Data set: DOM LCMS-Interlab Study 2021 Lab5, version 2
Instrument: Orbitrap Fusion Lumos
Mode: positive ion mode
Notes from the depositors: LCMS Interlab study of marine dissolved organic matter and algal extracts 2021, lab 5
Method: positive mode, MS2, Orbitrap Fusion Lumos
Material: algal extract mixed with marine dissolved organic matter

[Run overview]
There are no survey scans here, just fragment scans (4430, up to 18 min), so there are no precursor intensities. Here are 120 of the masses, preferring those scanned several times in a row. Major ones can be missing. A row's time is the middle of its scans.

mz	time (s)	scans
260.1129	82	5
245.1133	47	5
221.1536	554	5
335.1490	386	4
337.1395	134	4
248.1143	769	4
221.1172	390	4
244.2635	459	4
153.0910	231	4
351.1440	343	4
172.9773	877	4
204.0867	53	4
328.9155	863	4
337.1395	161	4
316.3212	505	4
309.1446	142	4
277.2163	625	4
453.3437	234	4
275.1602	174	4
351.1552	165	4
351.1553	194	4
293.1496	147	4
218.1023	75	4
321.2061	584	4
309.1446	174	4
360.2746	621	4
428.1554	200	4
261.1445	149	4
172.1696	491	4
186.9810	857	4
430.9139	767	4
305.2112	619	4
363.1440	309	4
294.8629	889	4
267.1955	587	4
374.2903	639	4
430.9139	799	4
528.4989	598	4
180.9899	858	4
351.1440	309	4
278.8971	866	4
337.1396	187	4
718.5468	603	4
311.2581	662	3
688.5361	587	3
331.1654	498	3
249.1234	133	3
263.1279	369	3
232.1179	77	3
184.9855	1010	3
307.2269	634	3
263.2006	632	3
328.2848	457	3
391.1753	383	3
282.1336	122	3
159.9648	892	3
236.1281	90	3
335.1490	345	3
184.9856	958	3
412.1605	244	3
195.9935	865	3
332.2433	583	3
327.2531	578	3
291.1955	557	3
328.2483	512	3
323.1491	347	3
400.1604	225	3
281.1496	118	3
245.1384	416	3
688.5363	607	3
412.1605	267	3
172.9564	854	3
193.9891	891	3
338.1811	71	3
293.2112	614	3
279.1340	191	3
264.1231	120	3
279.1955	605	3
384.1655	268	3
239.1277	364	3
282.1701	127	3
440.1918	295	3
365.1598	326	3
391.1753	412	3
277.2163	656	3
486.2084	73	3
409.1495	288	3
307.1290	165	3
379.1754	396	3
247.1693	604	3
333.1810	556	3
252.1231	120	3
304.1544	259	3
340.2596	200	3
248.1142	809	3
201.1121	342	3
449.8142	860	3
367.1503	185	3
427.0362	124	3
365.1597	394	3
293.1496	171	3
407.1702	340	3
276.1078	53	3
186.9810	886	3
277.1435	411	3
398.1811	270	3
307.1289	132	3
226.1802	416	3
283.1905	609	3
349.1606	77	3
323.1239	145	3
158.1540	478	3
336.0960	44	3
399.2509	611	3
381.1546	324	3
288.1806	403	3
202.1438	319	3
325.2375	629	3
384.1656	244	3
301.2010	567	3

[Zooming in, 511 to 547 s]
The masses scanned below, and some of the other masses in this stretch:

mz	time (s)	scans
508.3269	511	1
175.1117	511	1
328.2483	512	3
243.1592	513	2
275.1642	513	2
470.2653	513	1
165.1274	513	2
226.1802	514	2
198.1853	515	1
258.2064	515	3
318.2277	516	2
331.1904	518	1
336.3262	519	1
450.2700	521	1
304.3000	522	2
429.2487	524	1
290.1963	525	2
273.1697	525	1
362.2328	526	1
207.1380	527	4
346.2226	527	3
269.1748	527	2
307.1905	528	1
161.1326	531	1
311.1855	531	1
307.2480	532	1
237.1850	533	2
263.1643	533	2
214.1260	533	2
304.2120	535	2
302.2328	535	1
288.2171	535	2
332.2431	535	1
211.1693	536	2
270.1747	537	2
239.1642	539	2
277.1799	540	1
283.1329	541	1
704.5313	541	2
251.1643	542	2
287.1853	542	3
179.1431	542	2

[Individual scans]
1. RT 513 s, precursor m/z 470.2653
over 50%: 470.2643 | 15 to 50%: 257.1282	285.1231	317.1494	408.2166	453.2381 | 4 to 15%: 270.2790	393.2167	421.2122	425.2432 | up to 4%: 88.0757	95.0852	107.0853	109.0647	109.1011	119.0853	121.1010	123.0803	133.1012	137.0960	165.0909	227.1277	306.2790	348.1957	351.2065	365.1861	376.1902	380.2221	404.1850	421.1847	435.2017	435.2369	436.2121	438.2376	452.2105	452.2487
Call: Composition C26H36N3O5+; not identified further.
Fragment ions:
470.2643 = precursor
453.2381 = C26H33N2O5+ (loss of NH3)
425.2432 = C25H33N2O4+ (loss of CH3NO)
421.2122 = C25H29N2O4+
408.2166 = C25H30NO4+ (loss of CH6N2O)
393.2167 = C24H29N2O3+ (loss of C2H7NO2)
376.1902 = C24H26NO3+
317.1494 = C17H21N2O4+
285.1231 = C16H17N2O3+
257.1282 = C15H17N2O2+

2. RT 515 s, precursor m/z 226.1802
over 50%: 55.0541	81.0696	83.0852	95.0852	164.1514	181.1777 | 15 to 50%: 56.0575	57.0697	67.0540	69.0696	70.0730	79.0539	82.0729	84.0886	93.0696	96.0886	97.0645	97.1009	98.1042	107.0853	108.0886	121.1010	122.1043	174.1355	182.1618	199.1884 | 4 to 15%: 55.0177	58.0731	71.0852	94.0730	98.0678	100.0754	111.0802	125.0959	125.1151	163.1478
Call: Best ion formula, uncertain: C13H24NO2+.
Fragment ions:
163.1478 = C12H19+ (loss of CH5NO2)
125.0959 = C8H13O+
121.1010 = C9H13+
111.0802 = C7H11O+
107.0853 = C8H11+
100.0754 = C5H10NO+
97.1009 = C7H13+
97.0645 = C6H9O+
95.0852 = C7H11+
93.0696 = C7H9+
83.0852 = C6H11+
81.0696 = C6H9+
79.0539 = C6H7+
71.0852 = C5H11+
69.0696 = C5H9+
67.0540 = C5H7+
57.0697 = C4H9+
55.0541 = C4H7+
55.0177 = C3H3O+

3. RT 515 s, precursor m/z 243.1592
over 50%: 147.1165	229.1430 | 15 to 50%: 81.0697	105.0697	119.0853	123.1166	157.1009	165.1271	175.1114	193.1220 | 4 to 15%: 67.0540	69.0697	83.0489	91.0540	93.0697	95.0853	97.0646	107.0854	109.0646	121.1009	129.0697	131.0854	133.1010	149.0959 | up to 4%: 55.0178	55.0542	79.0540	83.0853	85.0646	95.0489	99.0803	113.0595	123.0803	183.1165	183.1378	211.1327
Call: Tentatively the lipid FA 12:2;O2 methyl ester (C13H22O4, [M+H]+).
Fragment ions:
229.1430 = C12H21O4+ (loss of CH2)
193.1220 = C12H17O2+
175.1114 = C12H15O+
165.1271 = C11H17O+ (loss of C2H6O3)
157.1009 = C12H13+
149.0959 = C10H13O+
147.1165 = C11H15+
133.1010 = C10H13+
131.0854 = C10H11+
129.0697 = C10H9+
123.1166 = C9H15+
121.1009 = C9H13+
119.0853 = C9H11+
109.0646 = C7H9O+
107.0854 = C8H11+
105.0697 = C8H9+
97.0646 = C6H9O+
95.0853 = C7H11+
93.0697 = C7H9+
91.0540 = C7H7+
83.0489 = C5H7O+
81.0697 = C6H9+
69.0697 = C5H9+
67.0540 = C5H7+

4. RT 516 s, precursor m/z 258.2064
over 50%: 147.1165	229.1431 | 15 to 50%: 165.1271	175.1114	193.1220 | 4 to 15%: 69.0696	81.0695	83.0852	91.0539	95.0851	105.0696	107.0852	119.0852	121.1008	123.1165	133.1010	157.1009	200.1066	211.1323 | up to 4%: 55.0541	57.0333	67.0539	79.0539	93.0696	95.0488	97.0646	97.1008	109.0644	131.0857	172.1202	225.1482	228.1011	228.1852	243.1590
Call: Composition C14H28NO3+; not identified further. This scan alone may not settle the call. Some main peaks are unassigned, so the spectrum may be mixed.

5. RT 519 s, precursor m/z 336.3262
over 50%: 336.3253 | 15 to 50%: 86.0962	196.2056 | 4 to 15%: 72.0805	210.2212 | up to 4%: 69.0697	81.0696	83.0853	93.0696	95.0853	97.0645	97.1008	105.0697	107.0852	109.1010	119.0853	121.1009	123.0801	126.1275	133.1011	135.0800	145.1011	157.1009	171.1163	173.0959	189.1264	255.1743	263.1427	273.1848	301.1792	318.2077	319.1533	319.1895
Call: Composition C22H42NO+; not identified further.
Fragment ions:
336.3253 = precursor
210.2212 = C14H28N+
196.2056 = C13H26N+
95.0853 = C7H11+
86.0962 = C5H12N+
83.0853 = C6H11+
72.0805 = C4H10N+
69.0697 = C5H9+

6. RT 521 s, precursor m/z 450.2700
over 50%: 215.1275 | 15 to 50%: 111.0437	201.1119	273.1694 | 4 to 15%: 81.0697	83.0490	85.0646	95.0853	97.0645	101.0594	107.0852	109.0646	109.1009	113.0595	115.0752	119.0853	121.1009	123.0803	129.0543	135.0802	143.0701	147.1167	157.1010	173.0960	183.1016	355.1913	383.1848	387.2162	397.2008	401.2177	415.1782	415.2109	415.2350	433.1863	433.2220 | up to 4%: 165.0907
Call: C21H40NO9+; most likely C21H36O9 as [M+NH4]+. No structure assigned.
Fragment ions:
273.1694 = C14H25O5+
215.1275 = C11H19O4+
201.1119 = C10H17O4+
183.1016 = C10H15O3+
173.0960 = C12H13O+
157.1010 = C12H13+
147.1167 = C11H15+
143.0701 = C7H11O3+
135.0802 = C9H11O+
129.0543 = C6H9O3+
123.0803 = C8H11O+
121.1009 = C9H13+
119.0853 = C9H11+
115.0752 = C6H11O2+
113.0595 = C6H9O2+
111.0437 = C6H7O2+
109.1009 = C8H13+
109.0646 = C7H9O+
107.0852 = C8H11+
101.0594 = C5H9O2+
97.0645 = C6H9O+
95.0853 = C7H11+
85.0646 = C5H9O+
83.0490 = C5H7O+
81.0697 = C6H9+

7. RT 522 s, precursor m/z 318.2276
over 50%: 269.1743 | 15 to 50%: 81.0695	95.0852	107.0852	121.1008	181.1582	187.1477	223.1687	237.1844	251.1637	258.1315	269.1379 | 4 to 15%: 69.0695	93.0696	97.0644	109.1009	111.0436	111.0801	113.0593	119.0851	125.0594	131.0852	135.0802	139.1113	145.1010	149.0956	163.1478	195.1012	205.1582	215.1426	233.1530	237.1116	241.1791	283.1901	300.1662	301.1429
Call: C16H32NO5+; most likely C16H28O5 as [M+NH4]+. No structure assigned.
Fragment ions:
283.1901 = C16H27O4+ (loss of H2O + NH3)
269.1743 = C15H25O4+
251.1637 = C15H23O3+
241.1791 = C14H25O3+ (loss of C2H7NO2)
237.1844 = C15H25O2+
233.1530 = C15H21O2+
223.1687 = C14H23O2+
215.1426 = C15H19O+
205.1582 = C14H21O+
187.1477 = C14H19+
181.1582 = C12H21O+
163.1478 = C12H19+
149.0956 = C10H13O+
145.1010 = C11H13+
139.1113 = C9H15O+
135.0802 = C9H11O+
131.0852 = C10H11+
125.0594 = C7H9O2+
121.1008 = C9H13+
119.0851 = C9H11+
113.0593 = C6H9O2+
111.0801 = C7H11O+
111.0436 = C6H7O2+
109.1009 = C8H13+
107.0852 = C8H11+
97.0644 = C6H9O+
95.0852 = C7H11+
93.0696 = C7H9+
81.0695 = C6H9+
69.0695 = C5H9+

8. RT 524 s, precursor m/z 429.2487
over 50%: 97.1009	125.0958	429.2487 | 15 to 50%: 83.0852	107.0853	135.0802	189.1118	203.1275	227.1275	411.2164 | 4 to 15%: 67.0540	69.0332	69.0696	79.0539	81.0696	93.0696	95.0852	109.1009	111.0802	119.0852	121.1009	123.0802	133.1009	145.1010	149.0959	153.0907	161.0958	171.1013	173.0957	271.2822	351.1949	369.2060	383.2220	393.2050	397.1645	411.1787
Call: Composition C22H37O8+; not identified further.
Fragment ions:
429.2487 = precursor
227.1275 = C12H19O4+
203.1275 = C10H19O4+
189.1118 = C9H17O4+
173.0957 = C12H13O+
171.1013 = C9H15O3+
161.0958 = C11H13O+
153.0907 = C9H13O2+
149.0959 = C10H13O+
145.1010 = C11H13+
135.0802 = C9H11O+
133.1009 = C10H13+
125.0958 = C8H13O+
123.0802 = C8H11O+
121.1009 = C9H13+
119.0852 = C9H11+
111.0802 = C7H11O+
109.1009 = C8H13+
107.0853 = C8H11+
97.1009 = C7H13+
95.0852 = C7H11+
93.0696 = C7H9+
83.0852 = C6H11+
81.0696 = C6H9+
79.0539 = C6H7+
69.0696 = C5H9+
69.0332 = C4H5O+
67.0540 = C5H7+

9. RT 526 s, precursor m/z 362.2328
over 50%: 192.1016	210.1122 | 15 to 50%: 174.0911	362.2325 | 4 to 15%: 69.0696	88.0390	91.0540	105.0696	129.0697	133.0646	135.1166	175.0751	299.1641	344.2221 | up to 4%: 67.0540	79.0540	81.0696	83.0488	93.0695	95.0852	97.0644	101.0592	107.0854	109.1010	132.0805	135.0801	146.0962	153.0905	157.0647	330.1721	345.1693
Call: C21H32NO4+; most likely C21H31NO4 as [M+H]+. No structure assigned.
Fragment ions:
362.2325 = precursor
344.2221 = C21H30NO3+ (loss of H2O)
299.1641 = C19H23O3+
210.1122 = C11H16NO3+
192.1016 = C11H14NO2+
175.0751 = C11H11O2+
174.0911 = C11H12NO+
135.1166 = C10H15+
133.0646 = C9H9O+
129.0697 = C10H9+
105.0696 = C8H9+
91.0540 = C7H7+
88.0390 = C3H6NO2+
69.0696 = C5H9+

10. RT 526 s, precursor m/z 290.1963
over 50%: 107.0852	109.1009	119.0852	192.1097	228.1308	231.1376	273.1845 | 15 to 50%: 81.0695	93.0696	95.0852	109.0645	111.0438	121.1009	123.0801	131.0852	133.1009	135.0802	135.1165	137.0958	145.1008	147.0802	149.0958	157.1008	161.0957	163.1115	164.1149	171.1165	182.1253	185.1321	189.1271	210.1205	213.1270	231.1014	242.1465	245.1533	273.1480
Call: Composition C14H28NO5+; not identified further. This ion alone may not settle the call.
Fragment ions:
189.1271 = C13H17O+
171.1165 = C13H15+
163.1115 = C11H15O+
161.0957 = C11H13O+
157.1008 = C12H13+
149.0958 = C10H13O+
147.0802 = C10H11O+
145.1008 = C11H13+
137.0958 = C9H13O+
135.1165 = C10H15+
135.0802 = C9H11O+
133.1009 = C10H13+
131.0852 = C10H11+
123.0801 = C8H11O+
121.1009 = C9H13+
119.0852 = C9H11+
111.0438 = C6H7O2+
109.1009 = C8H13+
109.0645 = C7H9O+
107.0852 = C8H11+
95.0852 = C7H11+
93.0696 = C7H9+
81.0695 = C6H9+

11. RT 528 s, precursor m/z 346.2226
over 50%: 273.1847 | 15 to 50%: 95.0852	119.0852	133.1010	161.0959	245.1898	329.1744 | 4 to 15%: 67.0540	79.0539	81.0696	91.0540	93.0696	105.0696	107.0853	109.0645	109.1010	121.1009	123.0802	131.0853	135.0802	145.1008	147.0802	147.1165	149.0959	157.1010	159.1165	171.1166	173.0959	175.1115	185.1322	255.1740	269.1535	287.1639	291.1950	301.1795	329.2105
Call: C17H32NO6+; most likely C17H28O6 as [M+NH4]+. No structure assigned. This scan alone may not settle the call.
Fragment ions:
185.1322 = C14H17+
175.1115 = C12H15O+
173.0959 = C12H13O+
171.1166 = C13H15+
161.0959 = C11H13O+
159.1165 = C12H15+
157.1010 = C12H13+
149.0959 = C10H13O+
147.1165 = C11H15+
147.0802 = C10H11O+
145.1008 = C11H13+
135.0802 = C9H11O+
133.1010 = C10H13+
131.0853 = C10H11+
123.0802 = C8H11O+
121.1009 = C9H13+
119.0852 = C9H11+
109.1010 = C8H13+
109.0645 = C7H9O+
107.0853 = C8H11+
105.0696 = C8H9+
95.0852 = C7H11+
93.0696 = C7H9+
91.0540 = C7H7+
81.0696 = C6H9+
79.0539 = C6H7+
67.0540 = C5H7+

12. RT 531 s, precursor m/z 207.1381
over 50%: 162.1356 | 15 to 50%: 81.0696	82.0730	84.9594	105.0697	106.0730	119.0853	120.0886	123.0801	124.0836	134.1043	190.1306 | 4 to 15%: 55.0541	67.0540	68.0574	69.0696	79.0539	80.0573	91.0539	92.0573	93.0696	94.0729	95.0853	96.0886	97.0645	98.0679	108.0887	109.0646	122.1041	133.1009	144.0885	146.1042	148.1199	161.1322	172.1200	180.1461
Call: Composition C13H19O2+; not identified further. This scan alone may not settle the call. Some main peaks are unassigned, so the spectrum may be mixed.

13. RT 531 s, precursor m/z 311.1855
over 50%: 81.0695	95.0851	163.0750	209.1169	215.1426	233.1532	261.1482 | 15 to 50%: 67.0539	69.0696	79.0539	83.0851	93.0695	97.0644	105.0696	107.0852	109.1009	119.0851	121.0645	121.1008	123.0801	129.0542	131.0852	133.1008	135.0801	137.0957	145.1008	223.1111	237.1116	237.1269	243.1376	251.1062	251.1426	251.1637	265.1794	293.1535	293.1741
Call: Composition C17H27O5+; not identified further.
Fragment ions:
293.1741 = C17H25O4+ (loss of H2O)
265.1794 = C16H25O3+ (loss of CH2O2)
261.1482 = C16H21O3+
251.1637 = C15H23O3+ (loss of C2H4O2)
243.1376 = C16H19O2+
237.1116 = C13H17O4+ (loss of C4H10O)
233.1532 = C15H21O2+ (loss of C2H6O3)
223.1111 = C16H15O+
215.1426 = C15H19O+
209.1169 = C12H17O3+
163.0750 = C10H11O2+
145.1008 = C11H13+
137.0957 = C9H13O+
135.0801 = C9H11O+
133.1008 = C10H13+
131.0852 = C10H11+
129.0542 = C6H9O3+
123.0801 = C8H11O+
121.1008 = C9H13+
121.0645 = C8H9O+
119.0851 = C9H11+
109.1009 = C8H13+
107.0852 = C8H11+
105.0696 = C8H9+
97.0644 = C6H9O+
95.0851 = C7H11+
93.0695 = C7H9+
83.0851 = C6H11+
81.0695 = C6H9+
79.0539 = C6H7+
69.0696 = C5H9+
67.0539 = C5H7+

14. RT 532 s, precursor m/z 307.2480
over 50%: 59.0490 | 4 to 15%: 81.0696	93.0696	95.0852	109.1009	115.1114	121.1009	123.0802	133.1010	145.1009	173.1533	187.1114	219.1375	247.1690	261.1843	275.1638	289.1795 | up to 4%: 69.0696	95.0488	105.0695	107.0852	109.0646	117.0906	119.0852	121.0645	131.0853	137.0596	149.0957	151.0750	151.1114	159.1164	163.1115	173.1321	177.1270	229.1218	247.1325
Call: C16H35O5+; most likely C16H34O5 as [M+H]+. No structure assigned.
Ranked candidates for C16H34O5 [M+H]+:
0.07 CCCCOCC(C)OCC(C)OCC(C)OCC(C)O
0.04 3-[3-[3-(3-butoxypropoxy)propoxy]propoxy]propan-1-ol, CCCCOCCCOCCCOCCCOCCCO
0.89 something else
Fragment ions:
173.1533 = C10H21O2+
145.1009 = C11H13+
133.1010 = C10H13+
123.0802 = C8H11O+
121.1009 = C9H13+
115.1114 = C7H15O+
109.1009 = C8H13+
95.0852 = C7H11+
93.0696 = C7H9+
81.0696 = C6H9+
59.0490 = C3H7O+

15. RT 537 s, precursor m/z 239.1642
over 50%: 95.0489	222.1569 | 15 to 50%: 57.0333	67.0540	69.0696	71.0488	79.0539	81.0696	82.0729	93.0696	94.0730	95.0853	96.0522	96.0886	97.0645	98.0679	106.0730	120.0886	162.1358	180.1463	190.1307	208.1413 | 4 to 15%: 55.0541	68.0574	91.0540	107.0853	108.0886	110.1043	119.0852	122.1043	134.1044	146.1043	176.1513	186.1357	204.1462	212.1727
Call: Composition C14H23O3+; not identified further. Some main peaks are unassigned, so the spectrum may be mixed.

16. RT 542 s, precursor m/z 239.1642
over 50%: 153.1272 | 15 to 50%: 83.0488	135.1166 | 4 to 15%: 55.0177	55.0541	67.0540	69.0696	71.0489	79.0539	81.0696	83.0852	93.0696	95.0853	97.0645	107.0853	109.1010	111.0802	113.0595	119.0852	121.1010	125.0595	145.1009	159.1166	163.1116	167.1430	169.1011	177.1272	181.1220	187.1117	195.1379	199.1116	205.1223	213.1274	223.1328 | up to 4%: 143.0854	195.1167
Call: C14H23O3+; most likely C14H22O3 as [M+H]+. No structure assigned.
Fragment ions:
223.1328 = C13H19O3+ (loss of CH4)
205.1223 = C13H17O2+
195.1379 = C12H19O2+ (loss of C2H4O)
187.1117 = C13H15O+
181.1220 = C11H17O2+ (loss of C3H6O)
177.1272 = C12H17O+ (loss of C2H6O2)
169.1011 = C13H13+
167.1430 = C11H19O+ (loss of C3H4O2)
163.1116 = C11H15O+ (loss of C3H8O2)
159.1166 = C12H15+
153.1272 = C10H17O+ (loss of C4H6O2)
145.1009 = C11H13+
135.1166 = C10H15+
125.0595 = C7H9O2+
121.1010 = C9H13+
119.0852 = C9H11+
113.0595 = C6H9O2+
111.0802 = C7H11O+
109.1010 = C8H13+
107.0853 = C8H11+
97.0645 = C6H9O+
95.0853 = C7H11+
93.0696 = C7H9+
83.0852 = C6H11+
83.0488 = C5H7O+
81.0696 = C6H9+
79.0539 = C6H7+
71.0489 = C4H7O+
69.0696 = C5H9+
67.0540 = C5H7+
55.0541 = C4H7+
55.0177 = C3H3O+

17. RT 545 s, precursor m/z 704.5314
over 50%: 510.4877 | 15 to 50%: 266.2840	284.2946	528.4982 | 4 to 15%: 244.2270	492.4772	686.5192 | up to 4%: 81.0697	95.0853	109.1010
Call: Tentatively Alpha-Galactouronosylceramide II, CCCCCCCCCCCCCCCC(O)C(COC1OC(C(=O)O)C(O)C(O)C1O)NC(=O)C(O)CCCCCCCCCCCC or a related isomer (C38H73NO10, [M+H]+).
Fragment ions:
686.5192 = C38H72NO9+ (loss of H2O)
528.4982 = C32H66NO4+
510.4877 = C32H64NO3+
492.4772 = C32H62NO2+
284.2946 = C18H38NO+
266.2840 = C18H36N+
244.2270 = C14H30NO2+

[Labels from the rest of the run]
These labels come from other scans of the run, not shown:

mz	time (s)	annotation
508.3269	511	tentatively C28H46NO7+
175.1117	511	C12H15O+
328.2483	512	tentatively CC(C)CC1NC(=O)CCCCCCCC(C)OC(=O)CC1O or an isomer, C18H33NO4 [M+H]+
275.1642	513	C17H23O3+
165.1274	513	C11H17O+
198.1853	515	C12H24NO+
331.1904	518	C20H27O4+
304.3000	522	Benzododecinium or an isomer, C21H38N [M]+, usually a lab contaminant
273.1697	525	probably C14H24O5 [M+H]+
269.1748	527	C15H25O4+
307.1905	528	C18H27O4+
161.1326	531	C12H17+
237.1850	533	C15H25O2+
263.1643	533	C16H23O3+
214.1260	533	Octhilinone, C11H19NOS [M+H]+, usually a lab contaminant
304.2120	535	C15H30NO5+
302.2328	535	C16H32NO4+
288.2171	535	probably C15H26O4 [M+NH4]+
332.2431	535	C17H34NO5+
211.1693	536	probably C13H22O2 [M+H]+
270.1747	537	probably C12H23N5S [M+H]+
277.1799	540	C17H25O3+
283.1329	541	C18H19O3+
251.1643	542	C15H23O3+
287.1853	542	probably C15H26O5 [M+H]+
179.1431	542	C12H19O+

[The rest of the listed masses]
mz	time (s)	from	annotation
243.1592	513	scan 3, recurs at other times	tentatively FA 12:2;O2 methyl ester, C13H22O4 [M+H]+ (perhaps background, or a peak's tail)
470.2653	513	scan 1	C26H36N3O5+
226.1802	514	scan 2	tentatively C13H24NO2+
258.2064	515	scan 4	probably C14H28NO3+ (the spectrum may be mixed)
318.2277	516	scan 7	probably C16H28O5 [M+NH4]+
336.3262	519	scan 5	C22H42NO+
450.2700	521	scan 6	probably C21H36O9 [M+NH4]+
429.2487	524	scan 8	C22H37O8+
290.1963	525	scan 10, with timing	probably [M+NH4]+ of the molecule that gives 273.1697 (C14H24O5)
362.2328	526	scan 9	probably C21H31NO4 [M+H]+
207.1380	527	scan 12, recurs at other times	probably C13H19O2+ (the spectrum may be mixed) (perhaps background, or a peak's tail)
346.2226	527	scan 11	probably C17H28O6 [M+NH4]+
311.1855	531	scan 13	C17H27O5+
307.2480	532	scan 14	probably C16H34O5 [M+H]+
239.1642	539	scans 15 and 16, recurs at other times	probably C14H22O3 [M+H]+ (perhaps background, or a peak's tail)
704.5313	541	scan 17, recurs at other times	tentatively Alpha-Galactouronosylceramide II or an isomer, C38H73NO10 [M+H]+ (perhaps background, or a peak's tail)

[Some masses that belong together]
- At 525 s, 2 masses probably come from one molecule, C14H24O5: 273.1697 [M+H]+ and 290.1963 [M+NH4]+.